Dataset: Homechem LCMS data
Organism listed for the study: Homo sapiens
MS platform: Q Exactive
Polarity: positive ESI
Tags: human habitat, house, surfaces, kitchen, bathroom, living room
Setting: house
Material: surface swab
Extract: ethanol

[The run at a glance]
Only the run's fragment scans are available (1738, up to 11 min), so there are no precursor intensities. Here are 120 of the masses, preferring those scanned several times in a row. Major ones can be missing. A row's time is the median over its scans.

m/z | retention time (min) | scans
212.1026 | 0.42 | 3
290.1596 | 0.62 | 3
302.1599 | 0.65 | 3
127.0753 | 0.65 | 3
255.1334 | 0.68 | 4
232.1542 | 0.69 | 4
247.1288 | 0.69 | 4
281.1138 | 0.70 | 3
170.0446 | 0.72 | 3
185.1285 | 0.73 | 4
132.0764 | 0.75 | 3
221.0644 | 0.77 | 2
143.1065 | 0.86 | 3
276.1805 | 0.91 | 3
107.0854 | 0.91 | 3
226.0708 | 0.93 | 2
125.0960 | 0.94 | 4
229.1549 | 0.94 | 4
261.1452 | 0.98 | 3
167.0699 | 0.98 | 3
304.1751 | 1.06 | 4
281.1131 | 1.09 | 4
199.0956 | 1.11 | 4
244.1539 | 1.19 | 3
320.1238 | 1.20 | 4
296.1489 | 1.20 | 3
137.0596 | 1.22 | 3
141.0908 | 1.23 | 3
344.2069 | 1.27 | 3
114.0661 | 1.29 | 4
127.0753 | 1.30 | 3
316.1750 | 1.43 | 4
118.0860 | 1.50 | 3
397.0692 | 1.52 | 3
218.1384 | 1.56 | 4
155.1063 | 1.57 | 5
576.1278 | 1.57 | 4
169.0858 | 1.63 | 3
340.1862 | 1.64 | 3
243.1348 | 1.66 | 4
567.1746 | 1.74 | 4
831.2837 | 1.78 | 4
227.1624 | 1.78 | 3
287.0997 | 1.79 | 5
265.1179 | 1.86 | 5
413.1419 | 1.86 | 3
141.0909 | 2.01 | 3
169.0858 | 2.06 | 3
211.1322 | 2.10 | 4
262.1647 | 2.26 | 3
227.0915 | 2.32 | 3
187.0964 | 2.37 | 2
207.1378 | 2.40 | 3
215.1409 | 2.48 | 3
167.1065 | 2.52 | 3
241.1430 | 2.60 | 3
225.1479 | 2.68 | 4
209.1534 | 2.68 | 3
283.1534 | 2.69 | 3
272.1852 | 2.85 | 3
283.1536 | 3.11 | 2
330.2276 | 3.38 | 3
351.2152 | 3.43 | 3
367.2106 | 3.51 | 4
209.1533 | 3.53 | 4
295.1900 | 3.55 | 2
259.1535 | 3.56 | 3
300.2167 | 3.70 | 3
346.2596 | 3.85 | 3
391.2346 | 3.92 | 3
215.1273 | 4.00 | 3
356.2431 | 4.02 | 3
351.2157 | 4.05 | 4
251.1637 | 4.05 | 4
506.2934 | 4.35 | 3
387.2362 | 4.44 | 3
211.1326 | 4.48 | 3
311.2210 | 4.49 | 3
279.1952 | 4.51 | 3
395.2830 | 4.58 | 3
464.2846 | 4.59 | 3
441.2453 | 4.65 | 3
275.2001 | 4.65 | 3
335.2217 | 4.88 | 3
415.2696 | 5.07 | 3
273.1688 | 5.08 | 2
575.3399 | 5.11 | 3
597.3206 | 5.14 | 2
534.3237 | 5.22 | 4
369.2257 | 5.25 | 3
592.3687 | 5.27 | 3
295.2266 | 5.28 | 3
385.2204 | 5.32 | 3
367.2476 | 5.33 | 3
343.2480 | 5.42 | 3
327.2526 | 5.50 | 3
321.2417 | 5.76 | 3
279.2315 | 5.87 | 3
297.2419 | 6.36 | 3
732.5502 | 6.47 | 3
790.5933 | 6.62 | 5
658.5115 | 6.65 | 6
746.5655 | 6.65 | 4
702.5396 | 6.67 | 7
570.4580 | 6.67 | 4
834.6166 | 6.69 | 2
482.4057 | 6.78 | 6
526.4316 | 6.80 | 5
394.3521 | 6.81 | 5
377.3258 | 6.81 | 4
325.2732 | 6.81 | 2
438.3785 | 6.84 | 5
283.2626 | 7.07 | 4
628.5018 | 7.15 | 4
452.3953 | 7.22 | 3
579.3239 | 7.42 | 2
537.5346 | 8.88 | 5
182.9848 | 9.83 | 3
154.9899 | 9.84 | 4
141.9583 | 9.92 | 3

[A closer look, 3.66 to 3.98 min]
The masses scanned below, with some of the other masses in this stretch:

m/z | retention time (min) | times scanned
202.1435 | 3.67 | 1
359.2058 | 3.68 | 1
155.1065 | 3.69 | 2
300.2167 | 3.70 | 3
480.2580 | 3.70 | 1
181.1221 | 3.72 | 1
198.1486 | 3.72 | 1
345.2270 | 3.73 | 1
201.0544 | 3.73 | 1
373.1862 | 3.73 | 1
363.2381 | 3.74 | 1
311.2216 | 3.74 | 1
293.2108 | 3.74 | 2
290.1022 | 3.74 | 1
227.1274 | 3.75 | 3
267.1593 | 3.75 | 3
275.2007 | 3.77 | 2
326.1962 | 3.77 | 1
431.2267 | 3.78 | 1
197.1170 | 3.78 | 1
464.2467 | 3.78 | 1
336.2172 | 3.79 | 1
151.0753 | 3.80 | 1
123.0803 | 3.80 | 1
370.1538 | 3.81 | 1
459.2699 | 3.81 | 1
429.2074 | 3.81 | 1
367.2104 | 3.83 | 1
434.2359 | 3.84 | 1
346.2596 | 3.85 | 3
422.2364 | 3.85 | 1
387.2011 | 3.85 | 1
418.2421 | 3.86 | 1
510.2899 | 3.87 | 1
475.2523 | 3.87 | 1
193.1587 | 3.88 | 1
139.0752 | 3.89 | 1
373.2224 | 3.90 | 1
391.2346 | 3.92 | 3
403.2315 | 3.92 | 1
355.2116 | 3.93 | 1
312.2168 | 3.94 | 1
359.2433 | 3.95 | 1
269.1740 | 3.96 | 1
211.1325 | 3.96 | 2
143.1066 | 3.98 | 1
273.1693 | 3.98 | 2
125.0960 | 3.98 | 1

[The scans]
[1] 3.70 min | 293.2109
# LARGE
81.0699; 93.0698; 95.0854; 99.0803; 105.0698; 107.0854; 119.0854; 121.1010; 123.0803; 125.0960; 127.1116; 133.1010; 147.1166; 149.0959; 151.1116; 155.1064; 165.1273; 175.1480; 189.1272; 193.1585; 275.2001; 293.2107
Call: Composition C18H29O3+; not identified further. Possibly formed in the source. Estimated probability 1.00.
Assigned peaks: 293.2107 = precursor | 275.2001 = C18H27O2+ loss of H2O | 193.1585 = C13H21O+ loss of C5H8O2 | 189.1272 = C13H17O+ loss of C5H12O2 | 175.1480 = C13H19+ loss of C5H10O3 | 165.1273 = C11H17O+ loss of C7H12O2 | 155.1064 = C9H15O2+ loss of C9H14O | 151.1116 = C10H15O+ loss of C8H14O2 | 149.0959 = C10H13O+ loss of C8H16O2 | 147.1166 = C11H15+ loss of C7H14O3 | 133.1010 = C10H13+ loss of C8H16O3 | 127.1116 = C8H15O+ loss of C10H14O2 | 123.0803 = C8H11O+ loss of C10H18O2 | 121.1010 = C9H13+ loss of C9H16O3 | 119.0854 = C9H11+ loss of C9H18O3 | 107.0854 = C8H11+ loss of C10H18O3 | 105.0698 = C8H9+ loss of C10H20O3 | 99.0803 = C6H11O+ loss of C12H18O2 | 95.0854 = C7H11+ loss of C11H18O3 | 93.0698 = C7H9+ | 81.0699 = C6H9+

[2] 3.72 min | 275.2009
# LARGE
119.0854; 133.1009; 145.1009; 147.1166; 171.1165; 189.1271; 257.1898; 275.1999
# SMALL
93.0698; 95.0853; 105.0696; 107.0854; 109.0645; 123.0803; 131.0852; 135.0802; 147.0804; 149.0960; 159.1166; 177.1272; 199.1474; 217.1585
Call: Composition C18H27O2+; not identified further. Possibly formed in the source. Estimated probability 1.00.
Assigned peaks: 275.1999 = precursor | 257.1898 = C18H25O+ loss of H2O | 217.1585 = C15H21O+ loss of C3H6O | 199.1474 = C15H19+ loss of C3H8O2 | 189.1271 = C13H17O+ loss of C5H10O | 177.1272 = C12H17O+ loss of C6H10O | 171.1165 = C13H15+ loss of C5H12O2 | 159.1166 = C12H15+ loss of C6H12O2 | 149.0960 = C10H13O+ loss of C8H14O | 147.1166 = C11H15+ loss of C7H12O2 | 147.0804 = C10H11O+ loss of C8H16O | 145.1009 = C11H13+ loss of C7H14O2 | 133.1009 = C10H13+ loss of C8H14O2 | 131.0852 = C10H11+ loss of C8H16O2 | 123.0803 = C8H11O+ loss of C10H16O | 119.0854 = C9H11+ loss of C9H16O2 | 109.0645 = C7H9O+ loss of C11H18O | 107.0854 = C8H11+ loss of C10H16O2 | 105.0696 = C8H9+ loss of C10H18O2 | 95.0853 = C7H11+ loss of C11H16O2 | 93.0698 = C7H9+ loss of C11H18O2

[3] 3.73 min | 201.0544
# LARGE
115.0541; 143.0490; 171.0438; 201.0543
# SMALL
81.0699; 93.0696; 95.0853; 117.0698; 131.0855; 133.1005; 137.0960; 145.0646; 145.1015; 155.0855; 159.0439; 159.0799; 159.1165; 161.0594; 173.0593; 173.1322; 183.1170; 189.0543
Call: Composition C12H9O3+; not identified further. Estimated probability 1.00. Likely class: Benzodioxoles.
Assigned peaks: 201.0543 = precursor | 173.0593 = C11H9O2+ loss of CO | 171.0438 = C11H7O2+ loss of CH2O | 159.0439 = C10H7O2+ loss of C2H2O | 145.0646 = C10H9O+ loss of C2O2 | 143.0490 = C10H7O+ loss of C2H2O2 | 117.0698 = C9H9+ loss of C3O3 | 115.0541 = C9H7+ loss of C3H2O3

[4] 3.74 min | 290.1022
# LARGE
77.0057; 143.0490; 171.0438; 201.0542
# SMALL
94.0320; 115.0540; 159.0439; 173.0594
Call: Ion formula probably C15H16NO5+. Estimated probability 0.75.
Assigned peaks: 201.0542 = C12H9O3+ loss of C3H7NO2 | 173.0594 = C11H9O2+ loss of C4H7NO3 | 171.0438 = C11H7O2+ loss of C4H9NO3 | 143.0490 = C10H7O+ loss of C5H9NO4 | 115.0540 = C9H7+ loss of C6H9NO5

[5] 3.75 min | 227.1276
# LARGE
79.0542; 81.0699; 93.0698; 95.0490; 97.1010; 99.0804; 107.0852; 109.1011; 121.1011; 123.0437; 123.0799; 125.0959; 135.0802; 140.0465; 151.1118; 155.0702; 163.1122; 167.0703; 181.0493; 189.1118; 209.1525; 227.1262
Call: Composition C12H19O4+; not identified further. Estimated probability 0.99.
Assigned peaks: 227.1262 = precursor | 189.1118 = C9H17O4+ loss of C3H2 | 167.0703 = C9H11O3+ loss of C3H8O | 163.1122 = C11H15O+ loss of CH2O2 + H2O | 155.0702 = C8H11O3+ loss of C4H8O | 151.1118 = C10H15O+ loss of C2H4O3 | 140.0465 = C7H8O3+• | 123.0799 = C8H11O+ loss of C4H8O3 | 123.0437 = C7H7O2+ loss of C5H12O2 | 121.1011 = C9H13+ loss of C3H6O4 | 109.1011 = C8H13+ loss of C4H6O4 | 107.0852 = C8H11+ loss of C4H8O4 | 99.0804 = C6H11O+ loss of C6H8O3 | 97.1010 = C7H13+ loss of C5H6O4 | 95.0490 = C6H7O+ loss of C6H12O3 | 93.0698 = C7H9+ loss of C5H10O4 | 81.0699 = C6H9+ loss of C6H10O4 | 79.0542 = C6H7+ loss of C6H12O4

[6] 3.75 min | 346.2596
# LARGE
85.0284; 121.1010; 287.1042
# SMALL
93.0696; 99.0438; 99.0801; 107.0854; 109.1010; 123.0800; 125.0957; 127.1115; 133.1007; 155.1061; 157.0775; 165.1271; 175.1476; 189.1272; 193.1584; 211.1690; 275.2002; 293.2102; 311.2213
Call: acylcarnitine; CAR 11:0;O; C18H35NO5; [M+H]+.
Assigned peaks: 311.2213 = C18H31O4+ loss of H2O + NH3 | 293.2102 = C18H29O3+ loss of 2 H2O + NH3 | 275.2002 = C18H27O2+ | 211.1690 = C13H23O2+ loss of C5H13NO3 | 155.1061 = C9H15O2+ loss of C9H21NO3 | 127.1115 = C8H15O+ | 121.1010 = C9H13+ | 107.0854 = C8H11+ | 93.0696 = C7H9+ | 85.0284 = C4H5O2+

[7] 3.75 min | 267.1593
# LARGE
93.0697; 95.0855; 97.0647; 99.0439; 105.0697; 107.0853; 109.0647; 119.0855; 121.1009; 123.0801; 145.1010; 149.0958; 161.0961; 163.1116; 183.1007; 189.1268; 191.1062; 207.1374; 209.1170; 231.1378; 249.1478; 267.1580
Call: Composition C15H23O4+; not identified further. Estimated probability 1.00.
Assigned peaks: 267.1580 = precursor | 249.1478 = C15H21O3+ loss of H2O | 231.1378 = C15H19O2+ loss of 2 H2O | 209.1170 = C12H17O3+ loss of C3H6O | 207.1374 = C13H19O2+ loss of C2H4O2 | 191.1062 = C12H15O2+ loss of C3H8O2 | 189.1268 = C13H17O+ loss of C2H6O3 | 183.1007 = C10H15O3+ loss of C5H8O | 163.1116 = C11H15O+ loss of C4H8O3 | 161.0961 = C11H13O+ loss of C4H10O3 | 149.0958 = C10H13O+ loss of C5H10O3 | 145.1010 = C11H13+ loss of C4H10O4 | 123.0801 = C8H11O+ loss of C7H12O3 | 121.1009 = C9H13+ loss of C6H10O4 | 119.0855 = C9H11+ loss of C6H12O4 | 109.0647 = C7H9O+ loss of C8H14O3 | 107.0853 = C8H11+ loss of C7H12O4 | 105.0697 = C8H9+ loss of C7H14O4 | 99.0439 = C5H7O2+ loss of C10H16O2 | 97.0647 = C6H9O+ loss of C9H14O3 | 95.0855 = C7H11+ loss of C8H12O4 | 93.0697 = C7H9+ loss of C8H14O4

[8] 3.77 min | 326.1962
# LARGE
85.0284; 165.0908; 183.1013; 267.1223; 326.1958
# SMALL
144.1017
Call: acylcarnitine; CAR 10:3;O; C17H27NO5; [M+H]+. The places of the oxygens and of any double bond are not determined.
Assigned peaks: 326.1958 = precursor | 267.1223 = C14H19O5+ loss of C3H9N | 183.1013 = C10H15O3+ loss of C7H13NO2 | 165.0908 = C10H13O2+ loss of C7H15NO3 | 85.0284 = C4H5O2+

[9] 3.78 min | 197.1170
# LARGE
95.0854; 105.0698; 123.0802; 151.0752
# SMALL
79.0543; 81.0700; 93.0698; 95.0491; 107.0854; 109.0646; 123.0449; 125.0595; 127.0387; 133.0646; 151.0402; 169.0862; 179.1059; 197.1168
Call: Composition C11H17O3+; not identified further. Estimated probability 1.00.
Assigned peaks: 197.1168 = precursor | 151.0752 = C9H11O2+ loss of C2H6O | 133.0646 = C9H9O+ | 123.0802 = C8H11O+ loss of C3H6O2 | 105.0698 = C8H9+ loss of C3H8O3 | 95.0854 = C7H11+ loss of C4H6O3 | 79.0543 = C6H7+ loss of C5H10O3

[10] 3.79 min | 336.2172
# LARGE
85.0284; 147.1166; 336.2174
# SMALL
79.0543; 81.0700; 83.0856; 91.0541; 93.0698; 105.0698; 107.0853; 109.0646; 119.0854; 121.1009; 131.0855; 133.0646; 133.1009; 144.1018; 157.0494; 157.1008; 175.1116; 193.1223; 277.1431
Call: Composition C19H30NO4+; not identified further. Estimated probability 1.00.
Assigned peaks: 336.2174 = precursor | 277.1431 = C16H21O4+ loss of C3H9N | 175.1116 = C12H15O+ loss of C7H15NO3 | 157.0494 = C7H9O4+ loss of C12H21N | 147.1166 = C11H15+ loss of C8H15NO4 | 119.0854 = C9H11+ | 105.0698 = C8H9+ | 91.0541 = C7H7+ | 85.0284 = C4H5O2+

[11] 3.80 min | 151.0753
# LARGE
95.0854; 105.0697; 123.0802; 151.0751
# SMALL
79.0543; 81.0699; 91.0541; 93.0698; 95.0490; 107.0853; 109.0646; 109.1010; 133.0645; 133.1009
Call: Composition C9H11O2+; not identified further. Estimated probability 1.00.
Assigned peaks: 151.0751 = precursor | 133.0645 = C9H9O+ loss of H2O | 123.0802 = C8H11O+ loss of CO | 107.0853 = C8H11+ loss of CO2 | 105.0697 = C8H9+ loss of CH2O2 | 95.0854 = C7H11+ loss of C2O2 | 81.0699 = C6H9+ loss of C3H2O2 | 79.0543 = C6H7+ loss of C3H4O2

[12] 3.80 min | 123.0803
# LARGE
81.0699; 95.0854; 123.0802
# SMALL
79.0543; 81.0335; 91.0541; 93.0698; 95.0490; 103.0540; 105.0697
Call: Composition C8H11O+; not identified further. Estimated probability 1.00.
Assigned peaks: 123.0802 = precursor | 105.0697 = C8H9+ loss of H2O | 95.0854 = C7H11+ loss of CO | 95.0490 = C6H7O+ loss of C2H4 | 93.0698 = C7H9+ loss of CH2O | 81.0699 = C6H9+ loss of C2H2O | 79.0543 = C6H7+ loss of C2H4O

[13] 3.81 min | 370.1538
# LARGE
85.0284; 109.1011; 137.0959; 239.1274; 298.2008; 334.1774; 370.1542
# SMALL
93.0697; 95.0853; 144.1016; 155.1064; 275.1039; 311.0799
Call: Neutral losses: HCl to 334.1774. By mass alone: 155.1064 C9H15O2+, 137.0959 C9H13O+, 109.1011 C8H13+, 85.0284 C4H5O2+.

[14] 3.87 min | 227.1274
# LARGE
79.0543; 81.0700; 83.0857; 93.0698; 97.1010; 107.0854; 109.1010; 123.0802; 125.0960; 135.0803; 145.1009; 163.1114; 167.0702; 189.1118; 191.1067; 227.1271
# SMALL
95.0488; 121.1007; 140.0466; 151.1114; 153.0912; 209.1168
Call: Composition C12H19O4+; not identified further. Estimated probability 1.00.
Assigned peaks: 227.1271 = precursor | 209.1168 = C12H17O3+ loss of H2O | 191.1067 = C12H15O2+ loss of 2 H2O | 189.1118 = C9H17O4+ loss of C3H2 | 167.0702 = C9H11O3+ loss of C3H8O | 163.1114 = C11H15O+ loss of CH2O2 + H2O | 153.0912 = C9H13O2+ loss of C3H6O2 | 151.1114 = C10H15O+ loss of C2H4O3 | 145.1009 = C11H13+ | 140.0466 = C7H8O3+• | 123.0802 = C8H11O+ loss of C4H8O3 | 121.1007 = C9H13+ loss of C3H6O4 | 109.1010 = C8H13+ loss of C4H6O4 | 107.0854 = C8H11+ loss of C4H8O4 | 97.1010 = C7H13+ loss of C5H6O4 | 95.0488 = C6H7O+ loss of C6H12O3 | 93.0698 = C7H9+ loss of C5H10O4 | 83.0857 = C6H11+ loss of C6H8O4 | 81.0700 = C6H9+ loss of C6H10O4 | 79.0543 = C6H7+ loss of C6H12O4

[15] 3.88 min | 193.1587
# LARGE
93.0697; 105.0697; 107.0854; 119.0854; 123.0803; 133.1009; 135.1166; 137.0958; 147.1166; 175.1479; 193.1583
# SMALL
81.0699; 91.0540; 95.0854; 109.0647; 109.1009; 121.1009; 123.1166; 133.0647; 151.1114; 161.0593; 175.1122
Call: Composition C13H21O+; not identified further. Estimated probability 1.00.
Assigned peaks: 193.1583 = precursor | 175.1479 = C13H19+ loss of H2O | 151.1114 = C10H15O+ loss of C3H6 | 147.1166 = C11H15+ loss of C2H6O | 137.0958 = C9H13O+ loss of C4H8 | 135.1166 = C10H15+ loss of C3H6O | 133.1009 = C10H13+ loss of C3H8O | 123.1166 = C9H15+ loss of C4H6O | 123.0803 = C8H11O+ loss of C5H10 | 121.1009 = C9H13+ loss of C4H8O | 119.0854 = C9H11+ loss of C4H10O | 109.1009 = C8H13+ loss of C5H8O | 109.0647 = C7H9O+ loss of C6H12 | 107.0854 = C8H11+ loss of C5H10O | 105.0697 = C8H9+ loss of C5H12O | 95.0854 = C7H11+ loss of C6H10O | 93.0697 = C7H9+ loss of C6H12O | 91.0540 = C7H7+ loss of C6H14O | 81.0699 = C6H9+ loss of C7H12O

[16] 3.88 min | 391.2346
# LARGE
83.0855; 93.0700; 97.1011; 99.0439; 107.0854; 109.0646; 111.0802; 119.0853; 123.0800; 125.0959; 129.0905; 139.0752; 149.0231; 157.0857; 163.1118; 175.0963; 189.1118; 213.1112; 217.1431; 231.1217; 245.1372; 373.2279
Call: Ion formula probably C19H35O8+.
Assigned peaks: 245.1372 = C12H21O5+ loss of C7H14O3 | 231.1217 = C11H19O5+ loss of C8H16O3 | 217.1431 = C11H21O4+ loss of C8H14O4 | 213.1112 = C11H17O4+ loss of C8H18O4 | 189.1118 = C9H17O4+ | 175.0963 = C8H15O4+ | 163.1118 = C11H15O+ | 157.0857 = C8H13O3+ | 149.0231 = C8H5O3+ | 139.0752 = C8H11O2+ | 129.0905 = C7H13O2+ | 123.0800 = C8H11O+ | 119.0853 = C9H11+ | 111.0802 = C7H11O+ | 109.0646 = C7H9O+ | 107.0854 = C8H11+ | 99.0439 = C5H7O2+ | 97.1011 = C7H13+ | 93.0700 = C7H9+ | 83.0855 = C6H11+

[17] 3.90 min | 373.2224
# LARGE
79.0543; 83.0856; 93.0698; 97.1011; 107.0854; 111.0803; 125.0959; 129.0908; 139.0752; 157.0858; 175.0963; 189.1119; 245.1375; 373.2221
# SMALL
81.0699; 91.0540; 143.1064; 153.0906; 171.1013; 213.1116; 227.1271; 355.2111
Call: Ion formula probably C19H33O7+. Estimated probability 0.88.
Assigned peaks: 373.2221 = precursor | 355.2111 = C19H31O6+ loss of H2O | 245.1375 = C12H21O5+ loss of C7H12O2 | 227.1271 = C12H19O4+ loss of C7H14O3 | 213.1116 = C11H17O4+ loss of C8H16O3 | 189.1119 = C9H17O4+ loss of C10H16O3 | 175.0963 = C8H15O4+ loss of C11H18O3 | 171.1013 = C9H15O3+ | 157.0858 = C8H13O3+ | 153.0906 = C9H13O2+ | 143.1064 = C8H15O2+ | 139.0752 = C8H11O2+ | 129.0908 = C7H13O2+ | 111.0803 = C7H11O+ | 107.0854 = C8H11+ | 97.1011 = C7H13+ | 93.0698 = C7H9+ | 91.0540 = C7H7+ | 83.0856 = C6H11+ | 81.0699 = C6H9+ | 79.0543 = C6H7+

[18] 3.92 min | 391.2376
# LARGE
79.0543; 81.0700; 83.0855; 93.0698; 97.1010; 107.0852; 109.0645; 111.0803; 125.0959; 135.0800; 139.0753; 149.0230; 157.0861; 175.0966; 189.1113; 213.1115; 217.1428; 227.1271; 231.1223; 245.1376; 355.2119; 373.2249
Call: By mass alone: 157.0861 C8H13O3+, 111.0803 C7H11O+, 107.0852 C8H11+, 97.1010 C7H13+, 93.0698 C7H9+, 83.0855 C6H11+, 81.0700 C6H9+, 79.0543 C6H7+.

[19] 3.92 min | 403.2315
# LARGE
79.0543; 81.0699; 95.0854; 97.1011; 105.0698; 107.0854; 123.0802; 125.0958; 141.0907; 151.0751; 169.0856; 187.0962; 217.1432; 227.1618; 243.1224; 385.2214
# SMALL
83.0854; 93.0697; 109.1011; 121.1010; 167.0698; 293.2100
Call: Formula C20H34O8 ([M+H]+), rings plus double bonds: 4. No structure assigned.
Assigned peaks: 385.2214 = C20H33O7+ loss of H2O | 293.2100 = C18H29O3+ loss of C2H6O5 | 243.1224 = C12H19O5+ loss of C8H16O3 | 217.1432 = C11H21O4+ loss of C9H14O4 | 187.0962 = C9H15O4+ | 169.0856 = C9H13O3+ | 167.0698 = C9H11O3+ | 151.0751 = C9H11O2+ | 141.0907 = C8H13O2+ | 123.0802 = C8H11O+ | 121.1010 = C9H13+ | 109.1011 = C8H13+ | 107.0854 = C8H11+ | 105.0698 = C8H9+ | 97.1011 = C7H13+ | 95.0854 = C7H11+ | 93.0697 = C7H9+ | 83.0854 = C6H11+ | 81.0699 = C6H9+ | 79.0543 = C6H7+

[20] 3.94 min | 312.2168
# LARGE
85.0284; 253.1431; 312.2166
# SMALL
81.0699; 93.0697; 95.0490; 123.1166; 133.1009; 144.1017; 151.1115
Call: [M+H]+ of CAR 10:2, C17H29NO4 (rule-based lipid annotation).
Assigned peaks: 312.2166 = precursor | 253.1431 = C14H21O4+ loss of C3H9N | 123.1166 = C9H15+ loss of C8H15NO4 | 85.0284 = C4H5O2+ | 81.0699 = C6H9+

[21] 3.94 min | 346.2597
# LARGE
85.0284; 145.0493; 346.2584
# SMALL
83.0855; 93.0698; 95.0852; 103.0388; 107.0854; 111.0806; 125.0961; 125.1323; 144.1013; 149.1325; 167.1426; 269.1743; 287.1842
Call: CAR 11:0;O, C18H35NO5, [M+H]+; acylcarnitine by its class-specific fragments.
Assigned peaks: 346.2584 = precursor | 269.1743 = C15H25O4+ | 167.1426 = C11H19O+ loss of C7H17NO4 | 149.1325 = C11H17+ | 145.0493 = C6H9O4+ | 85.0284 = C4H5O2+

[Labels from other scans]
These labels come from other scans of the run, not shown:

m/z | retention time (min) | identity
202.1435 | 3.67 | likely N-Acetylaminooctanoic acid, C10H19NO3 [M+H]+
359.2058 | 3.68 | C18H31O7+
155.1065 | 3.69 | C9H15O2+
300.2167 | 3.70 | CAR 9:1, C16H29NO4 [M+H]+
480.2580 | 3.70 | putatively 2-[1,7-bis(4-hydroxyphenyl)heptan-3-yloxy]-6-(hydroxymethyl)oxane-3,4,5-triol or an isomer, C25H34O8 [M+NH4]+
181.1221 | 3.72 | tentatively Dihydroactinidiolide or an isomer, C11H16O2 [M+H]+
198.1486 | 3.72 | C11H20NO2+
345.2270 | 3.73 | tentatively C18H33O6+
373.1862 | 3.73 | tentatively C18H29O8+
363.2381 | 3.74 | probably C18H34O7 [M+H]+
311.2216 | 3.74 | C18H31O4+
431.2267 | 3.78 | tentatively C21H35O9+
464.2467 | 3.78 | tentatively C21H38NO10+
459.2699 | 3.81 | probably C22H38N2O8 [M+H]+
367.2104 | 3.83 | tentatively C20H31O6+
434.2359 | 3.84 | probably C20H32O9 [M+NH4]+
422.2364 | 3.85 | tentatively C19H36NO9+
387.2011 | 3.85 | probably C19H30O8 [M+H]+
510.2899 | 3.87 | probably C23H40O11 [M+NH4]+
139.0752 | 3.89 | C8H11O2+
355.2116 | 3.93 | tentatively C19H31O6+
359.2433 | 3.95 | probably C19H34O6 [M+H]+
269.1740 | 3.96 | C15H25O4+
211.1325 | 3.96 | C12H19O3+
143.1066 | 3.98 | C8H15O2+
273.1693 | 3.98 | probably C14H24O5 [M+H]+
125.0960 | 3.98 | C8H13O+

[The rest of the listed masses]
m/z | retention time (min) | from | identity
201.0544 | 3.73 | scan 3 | C12H9O3+
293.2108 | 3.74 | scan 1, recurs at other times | C18H29O3+ (perhaps background, or a peak's tail)
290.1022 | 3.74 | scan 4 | tentatively C15H16NO5+
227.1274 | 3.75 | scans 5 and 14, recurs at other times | C12H19O4+ (perhaps background, or a peak's tail)
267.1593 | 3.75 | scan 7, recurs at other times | C15H23O4+ (perhaps background, or a peak's tail)
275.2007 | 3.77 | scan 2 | C18H27O2+
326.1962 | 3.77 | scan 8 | CAR 10:3;O, C17H27NO5 [M+H]+
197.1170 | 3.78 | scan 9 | C11H17O3+
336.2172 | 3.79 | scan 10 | C19H30NO4+
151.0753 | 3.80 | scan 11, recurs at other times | C9H11O2+ (perhaps background, or a peak's tail)
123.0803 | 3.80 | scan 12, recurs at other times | C8H11O+ (perhaps background, or a peak's tail)
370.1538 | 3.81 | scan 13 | unknown
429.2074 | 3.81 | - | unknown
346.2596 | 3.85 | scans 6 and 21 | CAR 11:0;O, C18H35NO5 [M+H]+
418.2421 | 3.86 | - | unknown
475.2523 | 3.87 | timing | probably [M+H-H2O]+ of the molecule that gives 510.2899 (C23H40O11)
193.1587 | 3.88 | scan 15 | C13H21O+
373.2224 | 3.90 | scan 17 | tentatively C19H33O7+
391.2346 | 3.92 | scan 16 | tentatively C19H35O8+
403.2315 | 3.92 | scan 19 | probably C20H34O8 [M+H]+
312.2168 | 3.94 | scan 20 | CAR 10:2, C17H29NO4 [M+H]+

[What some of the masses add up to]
- At 3.87 min, 2 masses probably come from one molecule, C23H40O11: 510.2899 [M+NH4]+ and 475.2523 [M+H-H2O]+.